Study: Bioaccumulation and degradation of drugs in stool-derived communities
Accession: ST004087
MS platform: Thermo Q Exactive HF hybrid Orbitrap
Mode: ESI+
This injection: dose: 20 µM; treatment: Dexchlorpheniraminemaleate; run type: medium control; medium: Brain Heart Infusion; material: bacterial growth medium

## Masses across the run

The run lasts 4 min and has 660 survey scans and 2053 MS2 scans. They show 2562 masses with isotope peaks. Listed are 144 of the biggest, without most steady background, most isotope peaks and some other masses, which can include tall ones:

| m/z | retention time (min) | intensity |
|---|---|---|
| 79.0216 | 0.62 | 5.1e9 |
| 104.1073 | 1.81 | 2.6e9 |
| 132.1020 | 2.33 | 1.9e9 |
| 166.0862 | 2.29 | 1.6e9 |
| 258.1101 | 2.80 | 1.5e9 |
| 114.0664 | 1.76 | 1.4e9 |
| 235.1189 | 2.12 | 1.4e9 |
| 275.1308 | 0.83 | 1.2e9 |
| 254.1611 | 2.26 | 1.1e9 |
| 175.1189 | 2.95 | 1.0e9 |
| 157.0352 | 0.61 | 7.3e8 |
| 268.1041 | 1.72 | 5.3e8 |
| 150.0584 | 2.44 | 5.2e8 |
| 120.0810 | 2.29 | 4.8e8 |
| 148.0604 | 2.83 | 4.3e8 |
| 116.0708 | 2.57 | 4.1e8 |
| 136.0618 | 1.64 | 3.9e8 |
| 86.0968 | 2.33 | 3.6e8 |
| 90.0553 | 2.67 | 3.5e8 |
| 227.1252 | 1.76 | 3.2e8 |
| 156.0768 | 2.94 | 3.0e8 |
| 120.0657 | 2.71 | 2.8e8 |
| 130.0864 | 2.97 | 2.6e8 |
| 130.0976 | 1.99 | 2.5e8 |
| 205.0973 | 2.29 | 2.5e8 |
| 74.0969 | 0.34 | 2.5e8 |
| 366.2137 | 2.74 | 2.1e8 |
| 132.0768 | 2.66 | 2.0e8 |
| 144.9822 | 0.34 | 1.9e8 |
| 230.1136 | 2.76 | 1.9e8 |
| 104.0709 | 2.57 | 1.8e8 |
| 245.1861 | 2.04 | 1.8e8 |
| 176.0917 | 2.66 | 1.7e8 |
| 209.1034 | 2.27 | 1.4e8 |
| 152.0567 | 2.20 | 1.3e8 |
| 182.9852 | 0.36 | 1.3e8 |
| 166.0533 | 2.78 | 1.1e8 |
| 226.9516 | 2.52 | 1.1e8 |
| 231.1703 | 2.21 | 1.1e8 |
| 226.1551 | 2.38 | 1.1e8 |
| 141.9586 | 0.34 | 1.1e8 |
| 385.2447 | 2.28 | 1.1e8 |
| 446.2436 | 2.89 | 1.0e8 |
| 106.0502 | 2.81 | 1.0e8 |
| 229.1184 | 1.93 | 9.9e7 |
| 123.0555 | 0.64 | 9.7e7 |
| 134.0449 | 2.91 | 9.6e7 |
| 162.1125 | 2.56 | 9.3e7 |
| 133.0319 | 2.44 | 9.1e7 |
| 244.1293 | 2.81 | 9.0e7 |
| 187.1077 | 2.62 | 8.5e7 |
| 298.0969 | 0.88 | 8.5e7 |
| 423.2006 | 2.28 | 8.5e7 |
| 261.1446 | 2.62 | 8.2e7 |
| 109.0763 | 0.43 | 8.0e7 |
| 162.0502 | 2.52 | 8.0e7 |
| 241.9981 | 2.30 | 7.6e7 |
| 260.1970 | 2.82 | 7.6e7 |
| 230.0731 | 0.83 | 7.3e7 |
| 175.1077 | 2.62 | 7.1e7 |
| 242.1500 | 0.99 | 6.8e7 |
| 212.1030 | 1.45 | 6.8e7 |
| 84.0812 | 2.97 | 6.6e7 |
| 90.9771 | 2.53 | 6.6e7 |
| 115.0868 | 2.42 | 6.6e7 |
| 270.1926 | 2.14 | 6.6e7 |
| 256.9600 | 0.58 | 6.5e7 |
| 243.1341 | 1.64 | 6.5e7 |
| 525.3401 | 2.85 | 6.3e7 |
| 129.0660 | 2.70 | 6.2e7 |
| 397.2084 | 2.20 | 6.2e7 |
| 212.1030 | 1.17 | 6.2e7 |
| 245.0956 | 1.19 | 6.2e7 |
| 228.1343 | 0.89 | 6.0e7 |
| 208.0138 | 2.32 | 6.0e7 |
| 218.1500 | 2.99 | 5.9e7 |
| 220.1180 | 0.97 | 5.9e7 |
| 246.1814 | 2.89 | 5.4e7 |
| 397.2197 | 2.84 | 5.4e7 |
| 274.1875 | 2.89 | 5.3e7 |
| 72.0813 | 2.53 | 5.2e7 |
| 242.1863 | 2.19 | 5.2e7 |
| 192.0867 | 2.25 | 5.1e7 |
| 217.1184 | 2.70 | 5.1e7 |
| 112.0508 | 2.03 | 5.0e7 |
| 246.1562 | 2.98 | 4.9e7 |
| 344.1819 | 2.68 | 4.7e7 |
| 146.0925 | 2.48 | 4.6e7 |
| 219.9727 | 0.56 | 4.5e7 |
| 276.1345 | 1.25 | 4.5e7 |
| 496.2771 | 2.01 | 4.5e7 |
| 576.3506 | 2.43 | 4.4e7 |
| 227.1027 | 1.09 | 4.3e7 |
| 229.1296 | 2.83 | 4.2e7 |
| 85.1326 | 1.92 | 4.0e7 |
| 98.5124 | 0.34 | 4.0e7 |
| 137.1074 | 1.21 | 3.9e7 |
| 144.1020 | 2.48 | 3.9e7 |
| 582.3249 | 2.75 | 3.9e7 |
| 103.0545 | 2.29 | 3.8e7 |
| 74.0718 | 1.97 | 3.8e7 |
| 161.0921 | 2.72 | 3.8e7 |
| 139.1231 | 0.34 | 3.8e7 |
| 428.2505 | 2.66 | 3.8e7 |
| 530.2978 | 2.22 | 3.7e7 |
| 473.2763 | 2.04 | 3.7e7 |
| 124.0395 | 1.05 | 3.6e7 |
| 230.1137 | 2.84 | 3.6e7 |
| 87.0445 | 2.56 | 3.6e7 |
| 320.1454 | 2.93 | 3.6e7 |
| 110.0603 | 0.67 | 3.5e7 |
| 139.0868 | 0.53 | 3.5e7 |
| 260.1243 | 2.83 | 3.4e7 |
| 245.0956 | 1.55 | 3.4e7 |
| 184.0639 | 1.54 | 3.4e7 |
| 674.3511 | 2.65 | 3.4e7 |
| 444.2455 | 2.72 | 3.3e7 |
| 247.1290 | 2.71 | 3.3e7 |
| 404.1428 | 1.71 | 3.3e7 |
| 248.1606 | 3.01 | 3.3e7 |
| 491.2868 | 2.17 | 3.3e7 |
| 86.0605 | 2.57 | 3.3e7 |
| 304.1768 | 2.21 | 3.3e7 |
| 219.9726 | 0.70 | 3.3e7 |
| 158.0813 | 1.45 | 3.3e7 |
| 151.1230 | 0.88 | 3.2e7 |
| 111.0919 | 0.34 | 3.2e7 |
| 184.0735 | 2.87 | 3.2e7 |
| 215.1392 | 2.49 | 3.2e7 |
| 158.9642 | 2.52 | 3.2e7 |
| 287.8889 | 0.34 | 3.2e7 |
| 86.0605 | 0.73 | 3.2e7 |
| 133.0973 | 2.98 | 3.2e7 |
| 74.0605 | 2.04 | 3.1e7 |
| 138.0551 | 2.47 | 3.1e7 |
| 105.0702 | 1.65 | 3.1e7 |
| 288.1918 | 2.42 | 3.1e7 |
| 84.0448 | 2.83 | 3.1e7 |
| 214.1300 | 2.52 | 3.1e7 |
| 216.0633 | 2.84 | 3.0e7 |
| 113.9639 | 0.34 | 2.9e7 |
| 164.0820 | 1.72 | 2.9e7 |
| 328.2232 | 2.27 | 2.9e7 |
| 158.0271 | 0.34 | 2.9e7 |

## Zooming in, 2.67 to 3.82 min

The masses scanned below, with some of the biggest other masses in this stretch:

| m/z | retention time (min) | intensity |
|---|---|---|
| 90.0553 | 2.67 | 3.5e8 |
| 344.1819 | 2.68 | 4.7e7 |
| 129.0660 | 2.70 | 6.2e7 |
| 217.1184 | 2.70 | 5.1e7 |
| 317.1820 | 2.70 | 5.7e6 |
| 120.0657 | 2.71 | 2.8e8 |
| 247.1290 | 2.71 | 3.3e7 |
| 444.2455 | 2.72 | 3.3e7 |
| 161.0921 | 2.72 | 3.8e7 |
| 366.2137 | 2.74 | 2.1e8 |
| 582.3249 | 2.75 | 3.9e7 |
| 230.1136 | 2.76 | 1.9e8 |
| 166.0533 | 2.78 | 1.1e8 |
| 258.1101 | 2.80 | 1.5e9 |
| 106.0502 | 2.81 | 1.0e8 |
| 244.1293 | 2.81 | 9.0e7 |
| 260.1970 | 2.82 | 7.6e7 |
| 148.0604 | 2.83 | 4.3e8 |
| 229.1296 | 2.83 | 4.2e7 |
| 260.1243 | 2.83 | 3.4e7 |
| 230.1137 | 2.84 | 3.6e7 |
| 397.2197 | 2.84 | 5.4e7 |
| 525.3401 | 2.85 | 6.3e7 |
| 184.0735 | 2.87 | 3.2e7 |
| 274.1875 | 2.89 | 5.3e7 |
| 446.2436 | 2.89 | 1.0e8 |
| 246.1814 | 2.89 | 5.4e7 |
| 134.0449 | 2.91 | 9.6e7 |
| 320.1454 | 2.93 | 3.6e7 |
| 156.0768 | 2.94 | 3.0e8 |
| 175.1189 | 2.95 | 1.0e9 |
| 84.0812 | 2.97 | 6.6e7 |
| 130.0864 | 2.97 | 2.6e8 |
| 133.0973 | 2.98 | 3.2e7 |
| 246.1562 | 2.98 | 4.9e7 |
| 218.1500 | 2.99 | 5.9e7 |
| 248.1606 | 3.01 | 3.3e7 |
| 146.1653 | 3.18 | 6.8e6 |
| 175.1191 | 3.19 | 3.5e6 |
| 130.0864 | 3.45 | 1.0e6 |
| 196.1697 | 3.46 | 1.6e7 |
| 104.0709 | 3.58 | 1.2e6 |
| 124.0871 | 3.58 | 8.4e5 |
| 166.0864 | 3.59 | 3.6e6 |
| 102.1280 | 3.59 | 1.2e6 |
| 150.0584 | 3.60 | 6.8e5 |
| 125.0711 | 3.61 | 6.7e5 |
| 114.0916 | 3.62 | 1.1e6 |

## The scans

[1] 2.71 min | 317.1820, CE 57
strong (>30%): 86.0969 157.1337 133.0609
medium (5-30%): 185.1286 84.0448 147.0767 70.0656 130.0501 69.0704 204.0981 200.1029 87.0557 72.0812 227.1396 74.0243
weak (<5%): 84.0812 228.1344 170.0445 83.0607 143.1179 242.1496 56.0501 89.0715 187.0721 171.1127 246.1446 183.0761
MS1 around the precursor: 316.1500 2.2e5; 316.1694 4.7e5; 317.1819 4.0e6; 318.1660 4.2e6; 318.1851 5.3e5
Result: [M+H]+ of C13H24N4O5; a weak lead is Ile-Ala-Asn, CCC(C)C(N)C(=O)NC(C)C(=O)NC(CC(N)=O)C(=O)O or something close to it.
Peaks: 69.0704 = C5H9+ | 70.0656 = C4H8N+ | 72.0812 = C4H10N+ | 74.0243 = C2H4NO2+ | 84.0448 = C4H6NO+ | 84.0812 = C5H10N+ | 86.0969 = C5H12N+ | 87.0557 = C3H7N2O+ | 130.0501 = C5H8NO3+ | 133.0609 = C4H9N2O3+ | 147.0767 = C5H11N2O3+ | 157.1337 = C8H17N2O+ | 185.1286 = C9H17N2O2+ | 200.1029 = C8H14N3O3+ | 204.0981 = C7H14N3O4+ | 227.1396 = C11H19N2O3+ (loss of C2H6N2O2)
Candidates for C13H24N4O5 [M+H]+, with the chance of each: Ile-Ala-Asn, CCC(C)C(N)C(=O)NC(C)C(=O)NC(CC(N)=O)C(=O)O, p=0.41 | something else, p=0.59

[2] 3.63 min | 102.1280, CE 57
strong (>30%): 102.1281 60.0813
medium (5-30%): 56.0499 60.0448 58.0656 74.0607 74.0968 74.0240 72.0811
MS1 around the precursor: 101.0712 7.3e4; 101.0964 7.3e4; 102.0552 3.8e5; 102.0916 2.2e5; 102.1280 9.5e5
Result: Composition C6H16N+; not identified further.
Peaks: 58.0656 = C3H8N+ (loss of C3H8) | 60.0813 = C3H10N+ (loss of C3H6) | 72.0811 = C4H10N+ (loss of C2H6) | 74.0968 = C4H12N+ (loss of C2H4) | 102.1281 = C6H16N+ precursor

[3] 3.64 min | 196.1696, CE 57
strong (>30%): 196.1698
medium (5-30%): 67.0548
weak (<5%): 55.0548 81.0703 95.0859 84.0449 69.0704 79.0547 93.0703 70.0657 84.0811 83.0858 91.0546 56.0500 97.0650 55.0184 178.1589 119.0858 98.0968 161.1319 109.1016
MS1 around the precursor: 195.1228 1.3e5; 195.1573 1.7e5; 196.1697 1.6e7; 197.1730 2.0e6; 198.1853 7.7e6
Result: Likely formula C12H21NO ([M+H]+, ion C12H22NO+).
Peaks: 55.0184 = C3H3O+ | 55.0548 = C4H7+ | 56.0500 = C3H6N+ | 67.0548 = C5H7+ | 69.0704 = C5H9+ | 70.0657 = C4H8N+ | 79.0547 = C6H7+ | 81.0703 = C6H9+ | 83.0858 = C6H11+ | 84.0449 = C4H6NO+ | 84.0811 = C5H10N+ | 91.0546 = C7H7+ | 93.0703 = C7H9+ | 95.0859 = C7H11+ | 97.0650 = C6H9O+ (loss of C6H13N) | 98.0968 = C6H12N+ (loss of C6H10O) | 109.1016 = C8H13+ (loss of C4H9NO) | 119.0858 = C9H11+ | 178.1589 = C12H20N+ (loss of H2O) | 196.1698 = C12H22NO+ precursor
Candidates for C12H21NO [M+H]+, with the chance of each: 5-[(E)-oct-1-enyl]pyrrolidin-2-one, CCCCCCC=CC1CCC(=O)N1, p=0.16 | something else, p=0.84

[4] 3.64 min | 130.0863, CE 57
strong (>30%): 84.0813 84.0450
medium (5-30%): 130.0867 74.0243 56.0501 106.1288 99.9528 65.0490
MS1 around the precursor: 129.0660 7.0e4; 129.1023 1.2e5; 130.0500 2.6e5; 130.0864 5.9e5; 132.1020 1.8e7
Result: Composition C6H12NO2+; not identified further. Likely class: Carboxylic acids and derivatives.
Peaks: 56.0501 = C3H6N+ (loss of C3H6O2) | 74.0243 = C2H4NO2+ (loss of C4H8) | 84.0450 = C4H6NO+ (loss of C2H6O) | 84.0813 = C5H10N+ (loss of CH2O2) | 130.0867 = C6H12NO2+ precursor

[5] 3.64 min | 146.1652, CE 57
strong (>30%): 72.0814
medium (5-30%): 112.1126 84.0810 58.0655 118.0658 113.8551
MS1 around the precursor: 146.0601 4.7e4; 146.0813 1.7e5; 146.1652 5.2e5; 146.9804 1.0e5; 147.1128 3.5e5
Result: C7H19N3, seen as [M+H]+; assigned to spermidine, NCCCCNCCCN. Likely class: Organonitrogen compounds.
Peaks: 58.0655 = C3H8N+ (loss of C4H12N2) | 72.0814 = C4H10N+ (piece *CCCCN)
Candidates for C7H19N3 [M+H]+, with the chance of each: spermidine, NCCCCNCCCN, p=0.92 | something else, p=0.08

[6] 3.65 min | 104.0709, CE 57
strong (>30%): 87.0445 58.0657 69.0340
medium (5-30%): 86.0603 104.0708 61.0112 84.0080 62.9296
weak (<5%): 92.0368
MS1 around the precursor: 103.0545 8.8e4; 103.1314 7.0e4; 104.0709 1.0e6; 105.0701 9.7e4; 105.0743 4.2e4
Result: Likely formula C4H9NO2 ([M+H]+, ion C4H10NO2+).
Peaks: 58.0657 = C3H8N+ (loss of CH2O2) | 69.0340 = C4H5O+ (loss of H2O + NH3) | 86.0603 = C4H8NO+ (loss of H2O) | 87.0445 = C4H7O2+ (loss of NH3) | 104.0708 = C4H10NO2+ precursor
Candidates for C4H9NO2 [M+H]+, with the chance of each: gamma-Aminobutyric acid, NCCCC(=O)O, p=0.43 | something else, p=0.57

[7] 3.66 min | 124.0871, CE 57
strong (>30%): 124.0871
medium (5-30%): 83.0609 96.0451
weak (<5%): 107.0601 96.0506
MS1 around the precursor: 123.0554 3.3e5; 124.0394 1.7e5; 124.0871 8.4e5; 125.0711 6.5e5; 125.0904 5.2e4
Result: Composition C6H10N3+; not identified further.
Peaks: 83.0609 = C4H7N2+ (loss of C2H3N) | 107.0601 = C6H7N2+ (loss of NH3) | 124.0871 = C6H10N3+ precursor

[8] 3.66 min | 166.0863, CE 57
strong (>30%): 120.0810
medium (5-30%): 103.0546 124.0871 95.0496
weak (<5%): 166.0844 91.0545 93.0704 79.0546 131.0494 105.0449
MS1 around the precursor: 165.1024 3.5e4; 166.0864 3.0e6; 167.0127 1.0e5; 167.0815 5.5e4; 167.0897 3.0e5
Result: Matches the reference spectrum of Phenylalanine. Formula C9H11NO2, ion [M+H]+, structure NC(Cc1ccccc1)C(=O)O.
Peaks: 79.0546 = C6H7+ (loss of C3H5NO2) | 91.0545 = C7H7+ (loss of C2H5NO2) | 93.0704 = C7H9+ (loss of C2H3NO2) | 103.0546 = C8H7+ (loss of CH5NO2) | 120.0810 = C8H10N+ (loss of CH2O2) | 131.0494 = C9H7O+ (loss of H2O + NH3)

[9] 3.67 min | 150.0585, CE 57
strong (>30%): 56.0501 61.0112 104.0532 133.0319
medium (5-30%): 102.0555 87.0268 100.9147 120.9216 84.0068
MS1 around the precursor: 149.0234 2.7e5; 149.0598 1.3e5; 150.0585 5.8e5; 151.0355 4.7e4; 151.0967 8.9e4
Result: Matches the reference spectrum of Methionine. Formula C5H11NO2S, ion [M+H]+, structure CSCCC(N)C(=O)O.
Peaks: 56.0501 = C3H6N+ (loss of C2H6O2S) | 61.0112 = C2H5S+ (loss of C3H7NO2) | 87.0268 = C4H7S+ (loss of CH5NO2) | 102.0555 = C4H8NO2+ (loss of CH4S) | 104.0532 = C4H10NS+ (loss of CH2O2) | 133.0319 = C5H9O2S+ (loss of NH3)

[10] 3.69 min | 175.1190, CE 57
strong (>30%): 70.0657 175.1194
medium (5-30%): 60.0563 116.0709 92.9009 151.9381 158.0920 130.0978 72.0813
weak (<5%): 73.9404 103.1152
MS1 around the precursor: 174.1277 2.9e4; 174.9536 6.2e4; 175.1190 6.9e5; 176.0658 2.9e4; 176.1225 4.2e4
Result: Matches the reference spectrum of Arginine. Formula C6H14N4O2, ion [M+H]+, structure N=C(N)NCCCC(N)C(=O)O.
Peaks: 70.0657 = C4H8N+ | 72.0813 = C4H10N+ | 116.0709 = C5H10NO2+ (piece *CCCC(N)C(=O)O) | 130.0978 = C5H12N3O+ (loss of CH3NO) | 158.0920 = C6H12N3O2+ (loss of NH3) | 175.1194 = C6H15N4O2+ precursor

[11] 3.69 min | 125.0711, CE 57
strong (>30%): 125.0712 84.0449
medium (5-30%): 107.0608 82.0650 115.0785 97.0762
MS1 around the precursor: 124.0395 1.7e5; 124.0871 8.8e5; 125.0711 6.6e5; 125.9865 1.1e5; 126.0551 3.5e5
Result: Composition C6H9N2O+; not identified further.
Peaks: 82.0650 = C5H8N+ (loss of HNCO) | 84.0449 = C4H6NO+ (loss of C2H3N) | 97.0762 = C5H9N2+ (loss of CO) | 107.0608 = C6H7N2+ (loss of H2O) | 125.0712 = C6H9N2O+ precursor

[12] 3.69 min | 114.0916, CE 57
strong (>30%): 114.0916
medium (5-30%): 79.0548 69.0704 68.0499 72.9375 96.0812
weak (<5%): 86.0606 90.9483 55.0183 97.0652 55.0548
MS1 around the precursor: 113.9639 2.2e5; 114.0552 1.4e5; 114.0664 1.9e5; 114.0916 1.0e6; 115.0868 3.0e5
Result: Composition C6H12NO+; not identified further.
Peaks: 55.0183 = C3H3O+ (loss of C3H9N) | 55.0548 = C4H7+ (loss of C2H5NO) | 68.0499 = C4H6N+ (loss of C2H6O) | 69.0704 = C5H9+ (loss of CH3NO) | 79.0548 = C6H7+ (loss of H2O + NH3) | 86.0606 = C4H8NO+ (loss of C2H4) | 96.0812 = C6H10N+ (loss of H2O) | 97.0652 = C6H9O+ (loss of NH3) | 114.0916 = C6H12NO+ precursor

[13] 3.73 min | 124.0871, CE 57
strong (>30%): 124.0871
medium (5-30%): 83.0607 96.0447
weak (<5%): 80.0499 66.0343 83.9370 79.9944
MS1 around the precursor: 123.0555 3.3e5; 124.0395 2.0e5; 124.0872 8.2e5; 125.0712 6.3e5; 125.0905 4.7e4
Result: Composition C6H10N3+; not identified further.
Peaks: 66.0343 = C4H4N+ (loss of C2H6N2) | 80.0499 = C5H6N+ (loss of CH4N2) | 83.0607 = C4H7N2+ (loss of C2H3N) | 124.0871 = C6H10N3+ precursor

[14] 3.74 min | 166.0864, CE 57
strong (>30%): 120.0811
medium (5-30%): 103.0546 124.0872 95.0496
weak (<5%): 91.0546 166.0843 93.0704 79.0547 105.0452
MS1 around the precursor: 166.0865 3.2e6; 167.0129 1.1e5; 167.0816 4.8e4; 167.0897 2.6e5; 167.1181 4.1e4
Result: C9H11NO2, seen as [M+H]+. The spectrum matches Phenylalanine, c1cccc(CC(N)C(=O)O)c1 (MSI level 2).
Peaks: 79.0547 = C6H7+ (loss of C3H5NO2) | 91.0546 = C7H7+ (loss of C2H5NO2) | 93.0704 = C7H9+ (loss of C2H3NO2) | 95.0496 = C6H7O+ (loss of C3H5NO) | 103.0546 = C8H7+ (loss of CH5NO2) | 120.0811 = C8H10N+ (loss of CH2O2)

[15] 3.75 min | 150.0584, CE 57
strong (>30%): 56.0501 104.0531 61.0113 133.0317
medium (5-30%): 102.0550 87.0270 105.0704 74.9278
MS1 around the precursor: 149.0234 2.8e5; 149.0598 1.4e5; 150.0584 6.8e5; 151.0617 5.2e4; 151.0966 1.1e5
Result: Methionine, C5H11NO2S, [M+H]+, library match (level 2). SMILES CSCCC(N)C(=O)O. (Organic acids and derivatives > Carboxylic acids and derivatives).
Peaks: 56.0501 = C3H6N+ (loss of C2H6O2S) | 61.0113 = C2H5S+ (loss of C3H7NO2) | 87.0270 = C4H7S+ (loss of CH5NO2) | 102.0550 = C4H8NO2+ (loss of CH4S) | 104.0531 = C4H10NS+ (loss of CH2O2) | 133.0317 = C5H9O2S+ (loss of NH3)

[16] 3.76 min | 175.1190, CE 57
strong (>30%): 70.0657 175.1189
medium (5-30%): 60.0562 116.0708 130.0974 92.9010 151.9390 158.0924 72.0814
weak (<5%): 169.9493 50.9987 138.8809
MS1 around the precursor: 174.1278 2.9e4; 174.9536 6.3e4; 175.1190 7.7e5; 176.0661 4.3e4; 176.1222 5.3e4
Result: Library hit: Arginine; C6H14N4O2; [M+H]+; N=C(N)NCCCC(N)C(=O)O. Belongs to Organic acids and derivatives / Carboxylic acids and derivatives.
Peaks: 70.0657 = C4H8N+ | 72.0814 = C4H10N+ | 116.0708 = C5H10NO2+ (piece *CCCC(N)C(=O)O) | 130.0974 = C5H12N3O+ (loss of CH3NO) | 158.0924 = C6H12N3O2+ (loss of NH3) | 175.1189 = C6H15N4O2+ precursor

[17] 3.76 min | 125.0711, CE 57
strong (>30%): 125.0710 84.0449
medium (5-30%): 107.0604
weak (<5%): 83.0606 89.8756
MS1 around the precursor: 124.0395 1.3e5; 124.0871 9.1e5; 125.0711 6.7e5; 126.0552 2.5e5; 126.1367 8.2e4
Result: Composition C6H9N2O+; not identified further.
Peaks: 83.0606 = C4H7N2+ (loss of C2H2O) | 84.0449 = C4H6NO+ (loss of C2H3N) | 107.0604 = C6H7N2+ (loss of H2O) | 125.0710 = C6H9N2O+ precursor

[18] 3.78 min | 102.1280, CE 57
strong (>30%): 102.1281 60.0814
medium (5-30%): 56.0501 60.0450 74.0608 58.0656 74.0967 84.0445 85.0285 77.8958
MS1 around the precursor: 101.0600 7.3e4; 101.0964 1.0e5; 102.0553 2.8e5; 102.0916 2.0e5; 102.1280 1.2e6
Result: Composition C6H16N+; not identified further. Likely class: Organonitrogen compounds.
Peaks: 58.0656 = C3H8N+ (loss of C3H8) | 60.0814 = C3H10N+ (loss of C3H6) | 74.0967 = C4H12N+ (loss of C2H4) | 102.1281 = C6H16N+ precursor

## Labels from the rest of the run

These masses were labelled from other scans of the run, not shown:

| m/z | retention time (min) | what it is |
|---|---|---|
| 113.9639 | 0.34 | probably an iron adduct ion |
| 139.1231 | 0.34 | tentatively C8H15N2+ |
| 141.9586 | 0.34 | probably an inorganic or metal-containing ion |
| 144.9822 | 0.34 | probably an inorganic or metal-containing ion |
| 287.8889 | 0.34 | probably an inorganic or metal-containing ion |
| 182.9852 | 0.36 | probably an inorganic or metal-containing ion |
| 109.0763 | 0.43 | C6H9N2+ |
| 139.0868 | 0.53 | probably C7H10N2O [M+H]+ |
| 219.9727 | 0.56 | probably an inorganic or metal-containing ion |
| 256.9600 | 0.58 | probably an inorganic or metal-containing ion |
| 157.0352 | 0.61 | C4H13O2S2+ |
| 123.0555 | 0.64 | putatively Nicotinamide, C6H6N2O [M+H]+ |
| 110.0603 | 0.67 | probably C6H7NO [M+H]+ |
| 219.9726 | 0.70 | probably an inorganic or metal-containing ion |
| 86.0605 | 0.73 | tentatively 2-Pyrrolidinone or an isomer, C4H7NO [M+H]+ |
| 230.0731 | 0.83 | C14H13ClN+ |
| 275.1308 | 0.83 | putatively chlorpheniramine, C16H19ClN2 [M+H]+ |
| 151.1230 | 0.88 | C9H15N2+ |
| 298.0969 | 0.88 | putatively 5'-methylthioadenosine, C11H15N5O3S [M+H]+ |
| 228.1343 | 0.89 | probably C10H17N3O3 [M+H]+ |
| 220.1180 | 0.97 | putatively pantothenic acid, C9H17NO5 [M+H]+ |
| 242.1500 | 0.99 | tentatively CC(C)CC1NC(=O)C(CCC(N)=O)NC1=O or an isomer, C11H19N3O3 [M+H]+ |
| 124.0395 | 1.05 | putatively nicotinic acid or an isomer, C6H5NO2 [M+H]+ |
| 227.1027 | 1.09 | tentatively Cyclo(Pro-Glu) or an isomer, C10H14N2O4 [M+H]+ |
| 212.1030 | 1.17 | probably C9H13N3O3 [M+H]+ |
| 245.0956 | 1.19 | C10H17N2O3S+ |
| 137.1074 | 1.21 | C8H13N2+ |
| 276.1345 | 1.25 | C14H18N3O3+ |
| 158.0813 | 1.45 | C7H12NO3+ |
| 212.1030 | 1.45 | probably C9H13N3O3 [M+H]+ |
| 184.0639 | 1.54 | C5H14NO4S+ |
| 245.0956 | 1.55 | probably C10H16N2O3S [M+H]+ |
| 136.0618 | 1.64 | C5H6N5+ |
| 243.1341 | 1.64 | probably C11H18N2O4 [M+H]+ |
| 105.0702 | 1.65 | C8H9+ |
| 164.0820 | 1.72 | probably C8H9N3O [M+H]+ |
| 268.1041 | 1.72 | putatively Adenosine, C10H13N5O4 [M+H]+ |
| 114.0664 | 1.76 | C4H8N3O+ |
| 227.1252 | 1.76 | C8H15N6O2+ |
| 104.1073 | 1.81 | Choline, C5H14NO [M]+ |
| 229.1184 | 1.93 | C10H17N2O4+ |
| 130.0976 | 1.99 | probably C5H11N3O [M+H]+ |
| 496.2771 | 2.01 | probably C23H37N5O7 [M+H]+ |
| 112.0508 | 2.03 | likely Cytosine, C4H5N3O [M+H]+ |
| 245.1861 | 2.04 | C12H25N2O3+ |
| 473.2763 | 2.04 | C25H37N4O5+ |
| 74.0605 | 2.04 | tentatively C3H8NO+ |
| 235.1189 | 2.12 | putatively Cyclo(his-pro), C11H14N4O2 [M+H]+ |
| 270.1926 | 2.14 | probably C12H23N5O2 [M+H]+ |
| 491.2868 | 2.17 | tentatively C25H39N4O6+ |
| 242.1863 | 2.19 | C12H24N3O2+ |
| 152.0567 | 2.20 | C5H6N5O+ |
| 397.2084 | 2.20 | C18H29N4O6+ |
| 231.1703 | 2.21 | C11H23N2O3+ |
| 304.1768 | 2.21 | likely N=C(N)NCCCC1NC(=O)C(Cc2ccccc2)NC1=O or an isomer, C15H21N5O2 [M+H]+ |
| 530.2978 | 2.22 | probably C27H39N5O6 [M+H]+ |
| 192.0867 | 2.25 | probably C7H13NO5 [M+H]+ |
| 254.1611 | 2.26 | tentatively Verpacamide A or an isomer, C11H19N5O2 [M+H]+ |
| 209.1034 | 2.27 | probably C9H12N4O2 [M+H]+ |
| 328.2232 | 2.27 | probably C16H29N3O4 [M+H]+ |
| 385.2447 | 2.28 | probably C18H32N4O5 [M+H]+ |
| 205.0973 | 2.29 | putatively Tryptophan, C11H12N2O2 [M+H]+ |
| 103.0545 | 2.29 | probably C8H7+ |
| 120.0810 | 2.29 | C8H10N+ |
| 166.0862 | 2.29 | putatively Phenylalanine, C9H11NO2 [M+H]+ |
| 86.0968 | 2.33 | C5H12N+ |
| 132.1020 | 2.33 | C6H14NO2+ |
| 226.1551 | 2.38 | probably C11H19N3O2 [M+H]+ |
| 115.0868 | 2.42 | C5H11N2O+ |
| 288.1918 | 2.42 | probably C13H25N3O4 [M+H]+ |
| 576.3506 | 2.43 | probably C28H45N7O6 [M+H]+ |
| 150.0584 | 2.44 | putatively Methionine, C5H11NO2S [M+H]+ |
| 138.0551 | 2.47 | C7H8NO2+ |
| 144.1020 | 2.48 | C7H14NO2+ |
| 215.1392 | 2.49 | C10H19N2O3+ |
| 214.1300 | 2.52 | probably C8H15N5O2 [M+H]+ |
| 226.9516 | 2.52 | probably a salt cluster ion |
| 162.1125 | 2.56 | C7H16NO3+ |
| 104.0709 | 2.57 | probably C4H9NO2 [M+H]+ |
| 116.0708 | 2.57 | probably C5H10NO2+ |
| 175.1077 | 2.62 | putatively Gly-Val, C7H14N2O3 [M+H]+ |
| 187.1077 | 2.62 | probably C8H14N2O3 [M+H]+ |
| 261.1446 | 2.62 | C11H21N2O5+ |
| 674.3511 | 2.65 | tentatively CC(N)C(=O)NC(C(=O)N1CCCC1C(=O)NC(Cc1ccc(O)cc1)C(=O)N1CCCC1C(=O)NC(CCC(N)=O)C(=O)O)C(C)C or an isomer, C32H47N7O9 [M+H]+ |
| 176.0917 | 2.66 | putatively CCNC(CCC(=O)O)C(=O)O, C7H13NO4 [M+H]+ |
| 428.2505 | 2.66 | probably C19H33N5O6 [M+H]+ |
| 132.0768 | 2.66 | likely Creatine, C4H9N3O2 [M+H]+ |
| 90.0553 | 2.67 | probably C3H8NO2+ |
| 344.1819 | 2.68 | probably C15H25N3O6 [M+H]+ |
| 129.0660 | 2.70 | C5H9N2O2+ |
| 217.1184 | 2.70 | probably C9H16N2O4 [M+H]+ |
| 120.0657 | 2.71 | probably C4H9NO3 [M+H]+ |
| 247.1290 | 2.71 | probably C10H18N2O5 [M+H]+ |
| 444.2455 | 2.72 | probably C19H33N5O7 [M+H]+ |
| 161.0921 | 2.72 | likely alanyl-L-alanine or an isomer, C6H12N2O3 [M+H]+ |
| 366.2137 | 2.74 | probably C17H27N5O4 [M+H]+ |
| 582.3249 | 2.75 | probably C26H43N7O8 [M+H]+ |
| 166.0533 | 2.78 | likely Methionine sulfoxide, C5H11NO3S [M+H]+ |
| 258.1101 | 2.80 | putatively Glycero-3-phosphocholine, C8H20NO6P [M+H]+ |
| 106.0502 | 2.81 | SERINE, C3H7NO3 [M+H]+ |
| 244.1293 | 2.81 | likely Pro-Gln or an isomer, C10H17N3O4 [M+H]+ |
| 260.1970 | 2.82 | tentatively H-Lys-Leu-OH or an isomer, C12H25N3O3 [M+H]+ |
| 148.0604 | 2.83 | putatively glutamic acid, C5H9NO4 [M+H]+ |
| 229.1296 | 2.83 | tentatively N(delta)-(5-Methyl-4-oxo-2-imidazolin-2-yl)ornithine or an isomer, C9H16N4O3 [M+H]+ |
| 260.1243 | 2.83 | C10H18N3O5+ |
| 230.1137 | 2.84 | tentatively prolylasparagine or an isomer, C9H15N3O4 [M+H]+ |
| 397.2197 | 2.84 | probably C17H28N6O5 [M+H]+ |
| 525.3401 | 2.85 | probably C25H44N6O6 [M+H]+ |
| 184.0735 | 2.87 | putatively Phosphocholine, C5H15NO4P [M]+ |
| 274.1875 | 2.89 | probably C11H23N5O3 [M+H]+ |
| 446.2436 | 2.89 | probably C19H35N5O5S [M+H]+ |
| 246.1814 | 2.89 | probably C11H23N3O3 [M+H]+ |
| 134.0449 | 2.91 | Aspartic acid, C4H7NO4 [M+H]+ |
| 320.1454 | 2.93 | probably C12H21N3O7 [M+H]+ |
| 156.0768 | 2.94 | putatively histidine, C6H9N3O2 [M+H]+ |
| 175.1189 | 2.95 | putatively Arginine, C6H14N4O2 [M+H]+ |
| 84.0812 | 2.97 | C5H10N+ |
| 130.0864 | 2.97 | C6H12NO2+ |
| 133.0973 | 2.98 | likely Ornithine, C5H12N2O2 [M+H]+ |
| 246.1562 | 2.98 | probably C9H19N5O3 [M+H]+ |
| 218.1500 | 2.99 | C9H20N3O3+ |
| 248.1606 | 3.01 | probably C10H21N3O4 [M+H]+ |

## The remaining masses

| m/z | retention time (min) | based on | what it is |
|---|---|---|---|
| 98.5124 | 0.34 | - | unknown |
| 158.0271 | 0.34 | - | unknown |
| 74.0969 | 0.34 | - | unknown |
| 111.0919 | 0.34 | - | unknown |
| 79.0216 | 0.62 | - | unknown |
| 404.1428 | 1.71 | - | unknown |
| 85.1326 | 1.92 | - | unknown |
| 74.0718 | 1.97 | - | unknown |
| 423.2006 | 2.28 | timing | probably [M+K]+ of the molecule that gives 385.2447 (C18H32N4O5) |
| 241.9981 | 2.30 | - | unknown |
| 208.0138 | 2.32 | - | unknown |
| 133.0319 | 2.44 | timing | probably [M+H-NH3]+ of the molecule that gives 150.0584 (putatively Methionine) |
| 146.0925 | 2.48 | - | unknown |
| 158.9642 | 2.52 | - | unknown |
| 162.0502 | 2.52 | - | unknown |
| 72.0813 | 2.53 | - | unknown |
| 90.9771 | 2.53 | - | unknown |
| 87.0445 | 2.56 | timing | probably [M+H-NH3]+ of the molecule that gives 104.0709 (C4H9NO2) |
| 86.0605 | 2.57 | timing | probably [M+H-H2O]+ of the molecule that gives 104.0709 (C4H9NO2) |
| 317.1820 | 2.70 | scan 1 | tentatively Ile-Ala-Asn or an isomer, C13H24N4O5 [M+H]+ |
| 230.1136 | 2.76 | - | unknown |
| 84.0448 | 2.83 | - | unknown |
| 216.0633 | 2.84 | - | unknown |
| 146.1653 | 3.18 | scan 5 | spermidine, C7H19N3 [M+H]+ |
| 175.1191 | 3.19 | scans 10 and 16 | putatively Arginine, C6H14N4O2 [M+H]+ |
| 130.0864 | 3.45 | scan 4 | C6H12NO2+ |
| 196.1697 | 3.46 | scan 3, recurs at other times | probably C12H21NO [M+H]+ (perhaps background, or a peak's tail) |
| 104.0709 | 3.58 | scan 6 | probably C4H9NO2 [M+H]+ |
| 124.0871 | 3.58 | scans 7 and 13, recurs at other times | C6H10N3+ (perhaps background, or a peak's tail) |
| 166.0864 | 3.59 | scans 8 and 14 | putatively Phenylalanine, C9H11NO2 [M+H]+ |
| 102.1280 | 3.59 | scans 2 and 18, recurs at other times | C6H16N+ (perhaps background, or a peak's tail) |
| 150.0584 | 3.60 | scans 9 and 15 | putatively Methionine, C5H11NO2S [M+H]+ |
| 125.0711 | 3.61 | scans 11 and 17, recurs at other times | C6H9N2O+ (perhaps background, or a peak's tail) |
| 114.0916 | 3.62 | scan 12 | C6H12NO+ |

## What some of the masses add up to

- At 2.28 min, 2 masses probably come from one molecule, C18H32N4O5: 385.2447 [M+H]+ and 423.2006 [M+K]+.
- At 2.44 min, 2 masses probably come from one molecule, putatively Methionine (C5H11NO2S): 150.0584 [M+H]+ and 133.0319 [M+H-NH3]+.
- At 2.57 min, 3 masses probably come from one molecule, C4H9NO2: 104.0709 [M+H]+, 86.0605 [M+H-H2O]+ and 87.0445 [M+H-NH3]+.